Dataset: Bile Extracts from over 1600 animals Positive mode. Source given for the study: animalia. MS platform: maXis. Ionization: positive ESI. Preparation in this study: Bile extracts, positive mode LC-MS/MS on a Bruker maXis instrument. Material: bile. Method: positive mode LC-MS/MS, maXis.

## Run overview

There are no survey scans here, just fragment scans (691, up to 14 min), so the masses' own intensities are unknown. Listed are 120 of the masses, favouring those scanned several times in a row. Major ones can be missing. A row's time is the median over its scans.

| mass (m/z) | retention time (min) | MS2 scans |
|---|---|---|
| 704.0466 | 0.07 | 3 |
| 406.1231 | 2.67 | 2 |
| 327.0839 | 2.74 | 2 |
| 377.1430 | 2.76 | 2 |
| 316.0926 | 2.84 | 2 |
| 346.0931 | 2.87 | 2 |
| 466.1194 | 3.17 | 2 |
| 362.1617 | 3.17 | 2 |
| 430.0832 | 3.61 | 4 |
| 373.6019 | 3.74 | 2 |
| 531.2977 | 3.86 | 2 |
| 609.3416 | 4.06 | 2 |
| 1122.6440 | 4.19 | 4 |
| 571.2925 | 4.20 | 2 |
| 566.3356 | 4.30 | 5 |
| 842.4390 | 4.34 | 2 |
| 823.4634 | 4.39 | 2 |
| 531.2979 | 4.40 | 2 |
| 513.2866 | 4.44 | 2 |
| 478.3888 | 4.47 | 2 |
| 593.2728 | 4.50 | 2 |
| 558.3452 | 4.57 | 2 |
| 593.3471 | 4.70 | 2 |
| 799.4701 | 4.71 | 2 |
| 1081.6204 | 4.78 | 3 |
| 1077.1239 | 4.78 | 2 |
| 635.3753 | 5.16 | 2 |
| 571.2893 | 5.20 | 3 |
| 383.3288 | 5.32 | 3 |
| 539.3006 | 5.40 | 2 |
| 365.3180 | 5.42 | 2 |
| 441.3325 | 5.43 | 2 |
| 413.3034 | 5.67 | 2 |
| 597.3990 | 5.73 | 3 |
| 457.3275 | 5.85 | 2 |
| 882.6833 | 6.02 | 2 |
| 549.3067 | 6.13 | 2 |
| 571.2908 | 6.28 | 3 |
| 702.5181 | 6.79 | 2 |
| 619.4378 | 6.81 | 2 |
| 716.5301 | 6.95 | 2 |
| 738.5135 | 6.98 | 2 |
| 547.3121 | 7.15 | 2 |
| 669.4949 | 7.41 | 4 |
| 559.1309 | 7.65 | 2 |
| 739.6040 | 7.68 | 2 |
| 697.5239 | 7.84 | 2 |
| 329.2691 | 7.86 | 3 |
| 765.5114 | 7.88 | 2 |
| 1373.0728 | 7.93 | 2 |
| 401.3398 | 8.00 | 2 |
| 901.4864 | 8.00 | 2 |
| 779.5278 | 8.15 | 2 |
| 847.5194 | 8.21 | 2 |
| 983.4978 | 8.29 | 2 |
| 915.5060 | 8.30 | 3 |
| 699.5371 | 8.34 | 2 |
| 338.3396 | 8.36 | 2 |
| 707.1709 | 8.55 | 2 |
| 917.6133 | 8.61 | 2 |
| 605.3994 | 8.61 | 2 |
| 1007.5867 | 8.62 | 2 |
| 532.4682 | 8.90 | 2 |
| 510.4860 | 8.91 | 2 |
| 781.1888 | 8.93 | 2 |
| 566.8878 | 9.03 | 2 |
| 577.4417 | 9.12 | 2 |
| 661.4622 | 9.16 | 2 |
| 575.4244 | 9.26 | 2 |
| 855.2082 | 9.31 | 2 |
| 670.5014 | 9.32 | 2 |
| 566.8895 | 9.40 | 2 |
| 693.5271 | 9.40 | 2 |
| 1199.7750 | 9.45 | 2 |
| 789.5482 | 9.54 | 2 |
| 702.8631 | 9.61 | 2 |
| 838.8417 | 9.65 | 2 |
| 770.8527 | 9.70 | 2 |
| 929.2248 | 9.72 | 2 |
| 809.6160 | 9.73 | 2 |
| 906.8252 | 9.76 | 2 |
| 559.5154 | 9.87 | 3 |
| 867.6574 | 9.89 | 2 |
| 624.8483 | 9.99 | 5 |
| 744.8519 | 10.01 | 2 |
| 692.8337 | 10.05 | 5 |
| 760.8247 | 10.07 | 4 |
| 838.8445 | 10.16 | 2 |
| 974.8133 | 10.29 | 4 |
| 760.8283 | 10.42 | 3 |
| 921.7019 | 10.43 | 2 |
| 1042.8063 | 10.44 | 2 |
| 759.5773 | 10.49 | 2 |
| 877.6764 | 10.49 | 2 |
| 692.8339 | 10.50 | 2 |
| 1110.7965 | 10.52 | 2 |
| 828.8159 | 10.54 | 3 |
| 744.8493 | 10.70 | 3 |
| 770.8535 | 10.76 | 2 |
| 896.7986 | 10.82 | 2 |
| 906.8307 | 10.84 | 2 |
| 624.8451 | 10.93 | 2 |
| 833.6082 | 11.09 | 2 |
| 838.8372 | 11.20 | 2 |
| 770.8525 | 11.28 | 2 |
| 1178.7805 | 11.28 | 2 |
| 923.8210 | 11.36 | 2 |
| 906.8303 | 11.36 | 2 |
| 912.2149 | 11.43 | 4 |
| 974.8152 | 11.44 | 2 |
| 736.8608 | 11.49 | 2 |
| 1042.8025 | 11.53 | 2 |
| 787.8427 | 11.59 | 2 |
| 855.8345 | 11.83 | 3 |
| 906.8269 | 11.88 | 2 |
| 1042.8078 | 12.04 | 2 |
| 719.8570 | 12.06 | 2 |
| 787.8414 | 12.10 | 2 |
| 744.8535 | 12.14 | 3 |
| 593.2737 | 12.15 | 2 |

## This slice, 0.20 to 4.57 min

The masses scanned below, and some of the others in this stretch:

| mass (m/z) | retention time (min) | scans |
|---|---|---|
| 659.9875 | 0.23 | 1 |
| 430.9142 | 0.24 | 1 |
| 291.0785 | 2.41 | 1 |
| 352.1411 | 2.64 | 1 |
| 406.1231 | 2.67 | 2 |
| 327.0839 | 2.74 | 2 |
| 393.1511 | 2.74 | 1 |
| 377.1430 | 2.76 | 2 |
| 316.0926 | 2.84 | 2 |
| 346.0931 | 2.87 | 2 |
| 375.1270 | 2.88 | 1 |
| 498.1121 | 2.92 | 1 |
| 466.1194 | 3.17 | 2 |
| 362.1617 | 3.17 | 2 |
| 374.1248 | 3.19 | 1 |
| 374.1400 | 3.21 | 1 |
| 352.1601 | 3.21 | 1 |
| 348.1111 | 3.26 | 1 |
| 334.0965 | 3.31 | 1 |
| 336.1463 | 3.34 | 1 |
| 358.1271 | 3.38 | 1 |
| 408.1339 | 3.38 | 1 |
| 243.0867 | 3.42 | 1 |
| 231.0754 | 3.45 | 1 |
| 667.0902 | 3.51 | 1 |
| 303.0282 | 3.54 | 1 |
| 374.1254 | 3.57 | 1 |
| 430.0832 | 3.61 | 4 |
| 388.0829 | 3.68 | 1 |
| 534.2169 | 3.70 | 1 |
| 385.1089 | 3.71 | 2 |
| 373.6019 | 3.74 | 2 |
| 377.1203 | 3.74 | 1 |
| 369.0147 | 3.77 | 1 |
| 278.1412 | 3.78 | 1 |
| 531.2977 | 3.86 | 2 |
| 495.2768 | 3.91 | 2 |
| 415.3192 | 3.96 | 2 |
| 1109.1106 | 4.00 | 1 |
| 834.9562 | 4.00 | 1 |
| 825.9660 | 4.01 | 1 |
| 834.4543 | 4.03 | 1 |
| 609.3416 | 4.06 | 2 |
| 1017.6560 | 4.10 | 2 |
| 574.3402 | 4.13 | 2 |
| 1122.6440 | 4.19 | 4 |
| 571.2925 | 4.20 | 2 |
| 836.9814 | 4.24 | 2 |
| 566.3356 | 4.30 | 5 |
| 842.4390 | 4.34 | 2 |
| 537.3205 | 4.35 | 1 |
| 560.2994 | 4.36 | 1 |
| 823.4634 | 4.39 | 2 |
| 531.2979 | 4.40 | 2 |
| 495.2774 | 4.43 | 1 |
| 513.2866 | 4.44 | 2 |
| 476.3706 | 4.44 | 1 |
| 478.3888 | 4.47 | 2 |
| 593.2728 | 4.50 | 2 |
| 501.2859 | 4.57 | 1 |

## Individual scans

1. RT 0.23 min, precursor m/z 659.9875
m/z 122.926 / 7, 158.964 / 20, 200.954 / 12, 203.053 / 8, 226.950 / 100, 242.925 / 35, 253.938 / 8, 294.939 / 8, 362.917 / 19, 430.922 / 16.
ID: Likely inorganic or metal-containing ion. This scan alone may not settle the call. Confidence 0.78.

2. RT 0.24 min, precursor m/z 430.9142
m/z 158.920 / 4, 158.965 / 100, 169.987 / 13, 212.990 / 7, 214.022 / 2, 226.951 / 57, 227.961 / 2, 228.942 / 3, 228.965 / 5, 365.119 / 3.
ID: Likely salt cluster ion. Confidence 0.80.

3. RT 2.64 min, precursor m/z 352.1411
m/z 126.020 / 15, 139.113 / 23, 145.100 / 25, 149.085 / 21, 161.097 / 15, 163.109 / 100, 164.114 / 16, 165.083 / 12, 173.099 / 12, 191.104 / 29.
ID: Low-mass fragments fit 139.113 C9H15O+.

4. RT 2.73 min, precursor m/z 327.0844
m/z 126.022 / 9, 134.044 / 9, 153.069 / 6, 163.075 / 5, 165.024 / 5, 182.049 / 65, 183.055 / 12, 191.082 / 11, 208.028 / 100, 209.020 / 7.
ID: Likely formula C11H14N6O4S ([M+H]+, ion C11H15N6O4S+). Confidence 0.73.
Peak formulas, by exact mass: 126.022 = C2H8NO3S+ | 134.044 = C4H8NO4+ (C7H7N5S lost) | 208.028 = C7H6N5OS+ (C4H9NO3 lost)
Possible structures for C11H14N6O4S [M+H]+ (probability): CSc1nc(NC(=O)NC(C(=O)O)C(C)O)c2[nH]cnc2n1 (50%) | something else (50%)

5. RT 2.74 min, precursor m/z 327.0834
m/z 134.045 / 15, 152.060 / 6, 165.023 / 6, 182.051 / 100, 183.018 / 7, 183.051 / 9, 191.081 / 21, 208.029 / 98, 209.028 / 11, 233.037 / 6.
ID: Likely formula C11H14N6O4S ([M+H]+, ion C11H15N6O4S+). Confidence 0.73.
Peak formulas, by exact mass: 208.029 = C7H6N5OS+ (C4H9NO3 lost)
Possible structures for C11H14N6O4S [M+H]+ (probability): CSc1nc(NC(=O)NC(C(=O)O)C(C)O)c2[nH]cnc2n1 (50%) | something else (50%)

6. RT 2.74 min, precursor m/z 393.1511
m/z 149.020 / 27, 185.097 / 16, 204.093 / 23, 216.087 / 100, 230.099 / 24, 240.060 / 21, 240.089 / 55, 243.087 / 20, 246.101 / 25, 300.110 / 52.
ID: Ion formula probably C16H21N6O6+. Confidence 0.56.
Peak formulas, by exact mass: 240.060 = C9H10N3O5+ (C7H11N3O lost) | 300.110 = C14H14N5O3+ (C2H7NO3 lost)
Possible structures for C16H20N6O6 [M+H]+ (probability): COC(=O)NC(C(=O)OC)C(O)Cc1c(C)nc2n(C)c3nc[nH]c3c(=O)n12 (40%) | something else (60%)

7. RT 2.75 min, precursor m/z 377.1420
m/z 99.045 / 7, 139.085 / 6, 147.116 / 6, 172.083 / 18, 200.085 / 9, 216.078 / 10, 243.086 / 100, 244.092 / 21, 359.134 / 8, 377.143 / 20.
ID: Tentatively Riboflavin, Cc1cc2nc3c(=O)[nH]c(=O)nc-3n(CC(O)C(O)C(O)CO)c2cc1C (C17H20N4O6, [M+H]+). Confidence 0.58. Class: Pteridines and derivatives.
Peak formulas, by exact mass: 99.045 = C5H7O2+ | 139.085 = C7H11N2O+ | 147.116 = C11H15+ | 359.134 = C17H19N4O5+ (H2O lost)
Possible structures for C17H20N4O6 [M+H]+ (probability): Riboflavin, Cc1cc2nc3c(=O)[nH]c(=O)nc-3n(CC(O)C(O)C(O)CO)c2cc1C (58%) | Cc1ccc2c(nc3c(=O)[nH]c(=O)nc-3n2CC(O)C(O)C(O)CO)c1C (6%) | something else (36%)

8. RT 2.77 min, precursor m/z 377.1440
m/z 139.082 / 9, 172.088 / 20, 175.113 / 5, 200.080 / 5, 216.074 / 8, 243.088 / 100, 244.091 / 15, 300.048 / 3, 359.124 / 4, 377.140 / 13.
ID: [M+H]+ of C17H20N4O6, probably Riboflavin, Cc1cc2nc3c(=O)[nH]c(=O)nc-3n(CC(O)C(O)C(O)CO)c2cc1C. Confidence 0.89. Class: Pteridines and derivatives.
Peak formulas, by exact mass: 175.113 = C12H15O+ | 377.140 = C17H21N4O6+ precursor
Possible structures for C17H20N4O6 [M+H]+ (probability): Riboflavin, Cc1cc2nc3c(=O)[nH]c(=O)nc-3n(CC(O)C(O)C(O)CO)c2cc1C (89%) | something else (11%)

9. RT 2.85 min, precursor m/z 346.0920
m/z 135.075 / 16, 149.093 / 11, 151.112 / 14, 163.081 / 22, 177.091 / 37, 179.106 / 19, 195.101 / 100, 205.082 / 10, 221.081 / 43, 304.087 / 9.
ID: Ion formula probably C14H20NO7S+. This scan alone may not settle the call. Confidence 0.71.
Peak formulas, by exact mass: 151.112 = C10H15O+ (C4H5NO6S lost) | 177.091 = C11H13O2+ (C3H7NO5S lost) | 179.106 = C11H15O2+ (C3H5NO5S lost) | 195.101 = C11H15O3+ (C3H5NO4S lost) | 221.081 = C12H13O4+ (C2H7NO3S lost) | 304.087 = C12H18NO6S+ (C2H2O lost)

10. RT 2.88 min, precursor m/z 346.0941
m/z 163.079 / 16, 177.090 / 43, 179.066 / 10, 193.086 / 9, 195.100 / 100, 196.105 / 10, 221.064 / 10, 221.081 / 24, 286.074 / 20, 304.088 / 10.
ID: Ion formula probably C14H20NO7S+. Confidence 0.54.
Peak formulas, by exact mass: 163.079 = C7H15O2S+ (C7H5NO5 lost) | 177.090 = C11H13O2+ (C3H7NO5S lost) | 193.086 = C11H13O3+ (C3H7NO4S lost) | 195.100 = C11H15O3+ (C3H5NO4S lost) | 221.081 = C12H13O4+ (C2H7NO3S lost) | 286.074 = C12H16NO5S+ (C2H4O2 lost)

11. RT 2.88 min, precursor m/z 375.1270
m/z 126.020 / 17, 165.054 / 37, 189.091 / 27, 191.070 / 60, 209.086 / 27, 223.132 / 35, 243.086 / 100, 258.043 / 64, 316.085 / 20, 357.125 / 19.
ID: Likely formula C17H18N4O6 ([M+H]+, ion C17H19N4O6+). Confidence 0.89. Class: Pteridines and derivatives. This scan alone may not settle the call.
Peak formulas, by exact mass: 165.054 = C9H9O3+ | 189.091 = C12H13O2+ (C5H6N4O4 lost) | 191.070 = C11H11O3+ (C6H8N4O3 lost)
Possible structures for C17H18N4O6 [M+H]+ (probability): Cc1cc2nc3c(=O)[nH]c(=O)nc-3n(CC(O)C(O)C(=O)CO)c2cc1C (24%) | Cc1cc2nc3c(=O)[nH]c(=O)nc-3n(CC3OC(O)C(O)C3O)c2cc1C (6%) | something else (70%)

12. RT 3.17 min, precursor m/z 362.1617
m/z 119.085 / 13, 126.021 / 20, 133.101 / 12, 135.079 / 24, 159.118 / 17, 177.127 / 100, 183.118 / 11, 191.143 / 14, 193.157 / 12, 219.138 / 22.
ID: The ion is C16H28NO6S+. This scan alone may not settle the call. Confidence 0.93.
Peak formulas, by exact mass: 119.085 = C9H11+ | 126.021 = C2H8NO3S+ | 133.101 = C10H13+ | 135.079 = C9H11O+ | 159.118 = C12H15+ | 177.127 = C12H17O+ (C4H11NO5S lost) | 183.118 = C14H15+ | 191.143 = C13H19O+ (C3H9NO5S lost) | 193.157 = C13H21O+ (C3H7NO5S lost) | 219.138 = C14H19O2+

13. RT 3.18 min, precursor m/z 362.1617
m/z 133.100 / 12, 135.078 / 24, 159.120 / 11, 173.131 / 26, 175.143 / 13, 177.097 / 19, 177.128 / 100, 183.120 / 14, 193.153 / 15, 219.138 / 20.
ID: The ion is C16H28NO6S+. This scan alone may not settle the call. Confidence 0.92.
Peak formulas, by exact mass: 133.100 = C10H13+ | 159.120 = C9H19S+ | 173.131 = C13H17+ | 177.128 = C12H17O+ (C4H11NO5S lost) | 183.120 = C11H19S+ (C5H9NO6 lost) | 219.138 = C14H19O2+

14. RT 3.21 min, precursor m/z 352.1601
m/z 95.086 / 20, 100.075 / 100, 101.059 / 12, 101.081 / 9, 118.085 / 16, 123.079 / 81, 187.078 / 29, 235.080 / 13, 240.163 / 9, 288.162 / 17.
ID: Ion formula probably C14H26NO9+. Confidence 0.51.
Peak formulas, by exact mass: 95.086 = C7H11+ | 100.075 = C5H10NO+ | 101.059 = C5H9O2+ | 118.085 = C5H12NO2+ | 235.080 = C9H15O7+ (C5H11NO2 lost)

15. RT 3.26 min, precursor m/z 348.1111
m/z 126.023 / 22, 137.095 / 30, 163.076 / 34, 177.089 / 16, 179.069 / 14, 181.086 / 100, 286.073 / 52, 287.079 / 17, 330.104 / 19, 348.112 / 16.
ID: Likely formula C14H21NO7S ([M+H]+, ion C14H22NO7S+). Confidence 0.80.
Peak formulas, by exact mass: 126.023 = C2H8NO3S+ | 137.095 = C9H13O+ | 163.076 = C10H11O2+ (C4H11NO5S lost) | 177.089 = C11H13O2+ (C3H9NO5S lost) | 179.069 = C10H11O3+ (C4H11NO4S lost) | 181.086 = C10H13O3+ (C4H9NO4S lost) | 286.073 = C12H16NO5S+ (C2H6O2 lost) | 348.112 = C14H22NO7S+ precursor
Possible structures for C14H21NO7S [M+H]+ (probability): CCCc1oc(CCC(=O)NCCS(=O)(=O)O)c(C(=O)O)c1C (in silico) (12%) | Cc1c(CCC(=O)O)oc(CCC(=O)NCCS(=O)(=O)O)c1C (in silico) (3%) | something else (85%)

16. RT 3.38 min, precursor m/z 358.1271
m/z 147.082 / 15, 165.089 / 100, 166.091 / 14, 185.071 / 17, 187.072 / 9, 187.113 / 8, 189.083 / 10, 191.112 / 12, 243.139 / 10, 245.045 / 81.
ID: Ion formula probably C19H20NO6+. This ion alone may not settle the call. Confidence 0.73.
Peak formulas, by exact mass: 165.089 = C10H13O2+ (C9H7NO4 lost) | 243.139 = C16H19O2+ (C3HNO4 lost) | 245.045 = C13H9O5+ (C6H11NO lost)

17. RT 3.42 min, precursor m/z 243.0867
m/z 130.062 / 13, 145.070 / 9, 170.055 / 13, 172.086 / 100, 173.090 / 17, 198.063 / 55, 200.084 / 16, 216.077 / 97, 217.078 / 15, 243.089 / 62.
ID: [M+H]+ of C12H10N4O2, probably lumichrome, Cc1cc2nc3[nH]c(=O)[nH]c(=O)c3nc2cc1C. Confidence 0.84. Class: Pteridines and derivatives.
Peak formulas, by exact mass: 172.086 = C10H10N3+ (C2HNO2 lost) | 216.077 = C11H10N3O2+ (HCN lost) | 243.089 = C12H11N4O2+ precursor
Possible structures for C12H10N4O2 [M+H]+ (probability): lumichrome, Cc1cc2nc3[nH]c(=O)[nH]c(=O)c3nc2cc1C (84%) | something else (16%)

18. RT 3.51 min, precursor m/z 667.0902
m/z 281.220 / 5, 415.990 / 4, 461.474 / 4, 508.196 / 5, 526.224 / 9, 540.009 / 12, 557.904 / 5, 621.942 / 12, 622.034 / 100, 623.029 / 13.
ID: Ion formula probably C30H28NaO12S2+. This ion alone may not settle the call. Much of the strong signal is not assigned to this ion.

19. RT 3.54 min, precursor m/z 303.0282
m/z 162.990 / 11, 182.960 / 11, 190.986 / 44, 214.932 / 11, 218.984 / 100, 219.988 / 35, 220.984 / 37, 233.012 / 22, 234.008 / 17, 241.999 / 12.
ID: Unassigned.

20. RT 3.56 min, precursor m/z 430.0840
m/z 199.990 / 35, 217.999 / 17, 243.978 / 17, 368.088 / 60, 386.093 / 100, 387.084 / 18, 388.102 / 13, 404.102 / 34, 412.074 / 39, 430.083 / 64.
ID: Precursor loses H2O to 412.074, CO2 to 386.093. Formula candidates: C20H17FN3O5S+, score 0.20.

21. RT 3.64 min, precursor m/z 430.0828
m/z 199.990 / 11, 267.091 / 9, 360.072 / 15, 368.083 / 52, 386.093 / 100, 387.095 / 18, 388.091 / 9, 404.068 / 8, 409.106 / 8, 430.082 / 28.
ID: Precursor loses CO2 to 386.093. Formula candidates: C17H21ClN3O6S+, score 0.16.

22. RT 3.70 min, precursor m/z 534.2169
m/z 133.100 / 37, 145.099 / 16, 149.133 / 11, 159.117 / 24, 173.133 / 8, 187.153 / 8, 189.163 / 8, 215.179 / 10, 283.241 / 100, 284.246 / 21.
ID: Low-mass fragments fit 159.117 C12H15+, 149.133 C11H17+.

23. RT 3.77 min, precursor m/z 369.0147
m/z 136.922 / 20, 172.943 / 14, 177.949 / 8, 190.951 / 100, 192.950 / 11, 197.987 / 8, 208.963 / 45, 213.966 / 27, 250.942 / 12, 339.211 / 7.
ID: Formula candidates: C12H14KN2O7S+, score 0.11.

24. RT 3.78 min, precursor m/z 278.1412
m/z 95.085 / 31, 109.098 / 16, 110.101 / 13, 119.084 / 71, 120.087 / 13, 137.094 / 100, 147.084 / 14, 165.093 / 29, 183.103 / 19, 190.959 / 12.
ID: Formula candidates: C12H24NO4S+, score 0.47.

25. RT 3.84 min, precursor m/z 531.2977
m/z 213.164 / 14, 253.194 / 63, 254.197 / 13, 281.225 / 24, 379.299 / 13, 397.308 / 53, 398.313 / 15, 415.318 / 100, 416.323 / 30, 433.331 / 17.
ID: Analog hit: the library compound | CC(CCCC(C)(O)COS(=O)(=O)O)C1CCC2C3C(O)CC4CC(O)CCC4(C)C3CC(O)C12C | [M+H-H2O]+ | delta +15.9949 | +O. (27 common, 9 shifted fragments) That gives C27H47O8S+. Probably an extra oxygen (hydroxylated or oxidized form); the site is not known. Treat the relationship as a lead only.
Peak formulas, by exact mass: 213.164 = C16H21+ | 253.194 = C19H25+ | 281.225 = C21H29+ | 379.299 = C24H43OS+ (C3H4O7 lost) | 433.331 = C27H45O4+ (H2O4S lost)

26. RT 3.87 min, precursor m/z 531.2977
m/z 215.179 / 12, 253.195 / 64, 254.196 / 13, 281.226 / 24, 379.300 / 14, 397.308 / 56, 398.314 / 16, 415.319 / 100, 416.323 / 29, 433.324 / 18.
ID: The ion is C27H47O8S+. Much of the strong signal is not assigned to this ion.

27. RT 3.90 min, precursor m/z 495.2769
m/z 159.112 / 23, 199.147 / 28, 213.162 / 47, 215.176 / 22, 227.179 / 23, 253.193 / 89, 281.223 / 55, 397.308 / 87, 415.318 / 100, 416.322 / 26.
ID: Likely formula C27H46O8S ([M+H-2H2O]+, ion C27H43O6S+). Confidence 0.80. Class: Steroids and steroid derivatives.
Peak formulas, by exact mass: 199.147 = C15H19+ | 213.162 = C16H21+ | 227.179 = C17H23+ | 253.193 = C19H25+ | 397.308 = C27H41O2+ (H2O4S lost) | 415.318 = C27H43O3+ (SO3 lost)
Possible structures for C27H46O8S [M+H-2H2O]+ (probability): CC(CCC1OCC1COS(=O)(=O)O)C1CCC2C3C(O)CC4CC(O)CCC4(C)C3CC(O)C12C (in silico) (8%) | CC(COS(=O)(=O)O)C(=O)CCC(C)C1CCC2C3C(O)CC4CC(O)CCC4(C)C3CC(O)C12C (in silico) (3%) | something else (89%)

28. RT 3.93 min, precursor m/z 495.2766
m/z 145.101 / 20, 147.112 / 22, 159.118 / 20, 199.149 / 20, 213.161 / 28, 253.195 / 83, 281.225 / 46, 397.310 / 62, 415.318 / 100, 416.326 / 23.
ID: Likely formula C27H46O8S ([M+H-2H2O]+, ion C27H43O6S+). Confidence 0.80. Class: Steroids and steroid derivatives.
Peak formulas, by exact mass: 145.101 = C11H13+ | 199.149 = C15H19+ | 253.195 = C19H25+ | 281.225 = C21H29+ | 397.310 = C27H41O2+ (H2O4S lost) | 415.318 = C27H43O3+ (SO3 lost)
Possible structures for C27H46O8S [M+H-2H2O]+ (probability): CC(CCC1OCC1COS(=O)(=O)O)C1CCC2C3C(O)CC4CC(O)CCC4(C)C3CC(O)C12C (in silico) (8%) | CC(COS(=O)(=O)O)C(=O)CCC(C)C1CCC2C3C(O)CC4CC(O)CCC4(C)C3CC(O)C12C (in silico) (3%) | something else (89%)

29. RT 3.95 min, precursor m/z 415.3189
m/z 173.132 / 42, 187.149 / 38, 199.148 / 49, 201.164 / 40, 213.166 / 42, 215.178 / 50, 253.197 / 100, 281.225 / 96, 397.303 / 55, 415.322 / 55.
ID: Likely formula C27H46O5 ([M+H-2H2O]+, ion C27H43O3+). Confidence 0.93. Class: Steroids and steroid derivatives.
Peak formulas, by exact mass: 173.132 = C13H17+ | 187.149 = C14H19+ | 199.148 = C15H19+ | 201.164 = C15H21+ | 215.178 = C16H23+ | 281.225 = C21H29+ (C6H14O3 lost) | 415.322 = C27H43O3+ precursor
Possible structures for C27H46O5 [M+H-2H2O]+ (probability): CC(CC=CC(CO)CO)C1CCC2C3C(O)CC4CC(O)CCC4(C)C3CC(O)C12C (in silico) (18%) | Anhydroscymnol, CC(CCC1OCC1CO)C1CCC2C3C(O)CC4CC(O)CCC4(C)C3CC(O)C12C (11%) | 3alpha,7alpha,12alpha,24-tetrahydroxy-5beta-cholestan-26-al, CC(C=O)C(O)CCC(C)C1CCC2C3C(O)CC4CC(O)CCC4(C)C3CC(O)C12C (4%) | CC(CCC(=O)C(C)(C)O)C1CCC2C3C(O)CC4CC(O)CCC4(C)C3CC(O)C12C (3%) | something else (64%)

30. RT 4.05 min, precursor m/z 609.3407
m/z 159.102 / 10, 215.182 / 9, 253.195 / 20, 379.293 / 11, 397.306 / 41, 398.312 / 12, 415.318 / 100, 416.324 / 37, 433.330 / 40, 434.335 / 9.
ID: Ion formula probably C40H46N2NaO2+. This ion alone may not settle the call.

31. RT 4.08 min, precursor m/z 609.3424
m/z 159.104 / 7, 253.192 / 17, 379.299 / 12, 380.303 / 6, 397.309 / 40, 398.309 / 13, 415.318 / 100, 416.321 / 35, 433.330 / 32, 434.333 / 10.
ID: Ion formula probably C40H46N2NaO2+. This ion alone may not settle the call.

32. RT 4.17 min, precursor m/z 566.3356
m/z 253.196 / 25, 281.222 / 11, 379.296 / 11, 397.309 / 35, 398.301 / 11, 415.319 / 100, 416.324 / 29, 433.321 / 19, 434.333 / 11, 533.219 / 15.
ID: The ion is C27H52NO9S+. This ion alone may not settle the call.

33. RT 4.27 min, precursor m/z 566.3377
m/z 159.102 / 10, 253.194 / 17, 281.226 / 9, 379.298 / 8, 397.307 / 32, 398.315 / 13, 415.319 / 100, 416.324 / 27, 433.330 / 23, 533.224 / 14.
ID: Ion formula probably C27H52NO9S+. This ion alone may not settle the call.

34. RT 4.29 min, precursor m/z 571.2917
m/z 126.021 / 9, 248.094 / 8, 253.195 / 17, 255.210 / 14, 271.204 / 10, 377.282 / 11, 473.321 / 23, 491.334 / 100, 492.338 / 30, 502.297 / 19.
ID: Likely formula C27H48O9S ([M+Na]+, ion C27H48NaO9S+). Confidence 0.88. Class: Steroids and steroid derivatives. This scan alone may not settle the call.
Peak formulas, by exact mass: 473.321 = C27H46NaO5+ (H2O4S lost) | 491.334 = C27H48NaO6+ (SO3 lost)

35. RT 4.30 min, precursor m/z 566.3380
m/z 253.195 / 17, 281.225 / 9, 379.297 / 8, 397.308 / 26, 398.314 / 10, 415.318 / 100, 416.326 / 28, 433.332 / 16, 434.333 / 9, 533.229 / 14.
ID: Ion formula probably C27H52NO9S+. This ion alone may not settle the call.

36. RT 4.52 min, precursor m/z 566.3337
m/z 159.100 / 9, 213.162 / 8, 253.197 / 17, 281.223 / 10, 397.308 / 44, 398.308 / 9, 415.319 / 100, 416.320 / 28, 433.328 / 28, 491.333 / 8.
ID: The ion is C27H52NO9S+. This ion alone may not settle the call.

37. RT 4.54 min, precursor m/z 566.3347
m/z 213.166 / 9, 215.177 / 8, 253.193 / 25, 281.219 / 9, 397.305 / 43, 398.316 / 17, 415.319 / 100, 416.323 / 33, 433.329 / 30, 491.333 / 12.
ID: The ion is C27H52NO9S+. This ion alone may not settle the call.

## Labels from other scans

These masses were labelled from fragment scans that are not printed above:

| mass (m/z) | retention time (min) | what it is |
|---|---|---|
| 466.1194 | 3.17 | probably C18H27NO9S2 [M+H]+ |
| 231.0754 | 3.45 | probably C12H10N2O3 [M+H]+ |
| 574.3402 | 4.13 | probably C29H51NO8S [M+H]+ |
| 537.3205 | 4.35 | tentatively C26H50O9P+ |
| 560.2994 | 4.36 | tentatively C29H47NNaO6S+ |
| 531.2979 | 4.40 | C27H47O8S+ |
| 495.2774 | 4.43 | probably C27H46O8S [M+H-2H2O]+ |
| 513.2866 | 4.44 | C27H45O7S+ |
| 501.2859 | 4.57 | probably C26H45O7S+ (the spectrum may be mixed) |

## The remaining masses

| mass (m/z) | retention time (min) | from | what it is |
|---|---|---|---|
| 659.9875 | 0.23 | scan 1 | probably an inorganic or metal-containing ion |
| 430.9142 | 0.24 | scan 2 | probably a salt cluster ion |
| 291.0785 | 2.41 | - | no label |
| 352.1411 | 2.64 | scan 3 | no label |
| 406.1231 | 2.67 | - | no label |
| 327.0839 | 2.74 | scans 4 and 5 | probably C11H14N6O4S [M+H]+ |
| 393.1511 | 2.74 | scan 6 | tentatively C16H21N6O6+ |
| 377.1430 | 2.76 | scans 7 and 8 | likely Riboflavin, C17H20N4O6 [M+H]+ |
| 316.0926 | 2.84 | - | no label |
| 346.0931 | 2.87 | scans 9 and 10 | tentatively C14H20NO7S+ |
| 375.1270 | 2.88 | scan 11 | probably C17H18N4O6 [M+H]+ |
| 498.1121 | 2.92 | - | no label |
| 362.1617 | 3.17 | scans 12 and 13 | probably C16H28NO6S+ |
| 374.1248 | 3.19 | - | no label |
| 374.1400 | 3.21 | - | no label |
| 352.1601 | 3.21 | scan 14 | tentatively C14H26NO9+ |
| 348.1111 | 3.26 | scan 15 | probably C14H21NO7S [M+H]+ |
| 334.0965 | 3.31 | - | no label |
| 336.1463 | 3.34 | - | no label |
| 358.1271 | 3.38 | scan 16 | tentatively C19H20NO6+ |
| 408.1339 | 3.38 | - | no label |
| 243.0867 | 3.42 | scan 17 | likely lumichrome, C12H10N4O2 [M+H]+ |
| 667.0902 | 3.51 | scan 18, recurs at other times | tentatively C30H28NaO12S2+ (the spectrum may be mixed) (perhaps background, or a peak's tail) |
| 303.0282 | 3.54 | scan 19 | no label |
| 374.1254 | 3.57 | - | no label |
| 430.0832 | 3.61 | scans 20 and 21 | no label |
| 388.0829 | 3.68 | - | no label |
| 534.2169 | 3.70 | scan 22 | no label |
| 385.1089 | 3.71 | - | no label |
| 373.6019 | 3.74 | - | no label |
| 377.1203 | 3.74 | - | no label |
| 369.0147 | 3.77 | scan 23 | no label |
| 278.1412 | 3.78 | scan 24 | no label |
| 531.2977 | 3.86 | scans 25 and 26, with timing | probably [M+H]+ of the molecule that gives 495.2768 (C27H46O8S) |
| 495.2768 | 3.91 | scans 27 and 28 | probably C27H46O8S [M+H-2H2O]+ |
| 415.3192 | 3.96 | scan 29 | probably C27H46O5 [M+H-2H2O]+ |
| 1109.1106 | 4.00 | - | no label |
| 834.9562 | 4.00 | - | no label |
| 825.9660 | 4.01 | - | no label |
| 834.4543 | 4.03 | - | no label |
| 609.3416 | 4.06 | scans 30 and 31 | tentatively C40H46N2NaO2+ |
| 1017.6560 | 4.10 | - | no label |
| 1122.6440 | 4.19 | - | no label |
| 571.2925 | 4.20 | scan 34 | probably C27H48O9S [M+Na]+ |
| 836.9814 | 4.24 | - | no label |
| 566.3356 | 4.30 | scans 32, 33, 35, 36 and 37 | probably C27H52NO9S+ |
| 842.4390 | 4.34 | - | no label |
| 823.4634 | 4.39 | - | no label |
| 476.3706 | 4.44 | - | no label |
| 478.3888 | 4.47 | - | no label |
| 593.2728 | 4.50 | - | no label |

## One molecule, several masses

- At 3.91 min, 2 masses probably come from one molecule, C27H46O8S: 495.2768 [M+H-2H2O]+ and 531.2977 [M+H]+.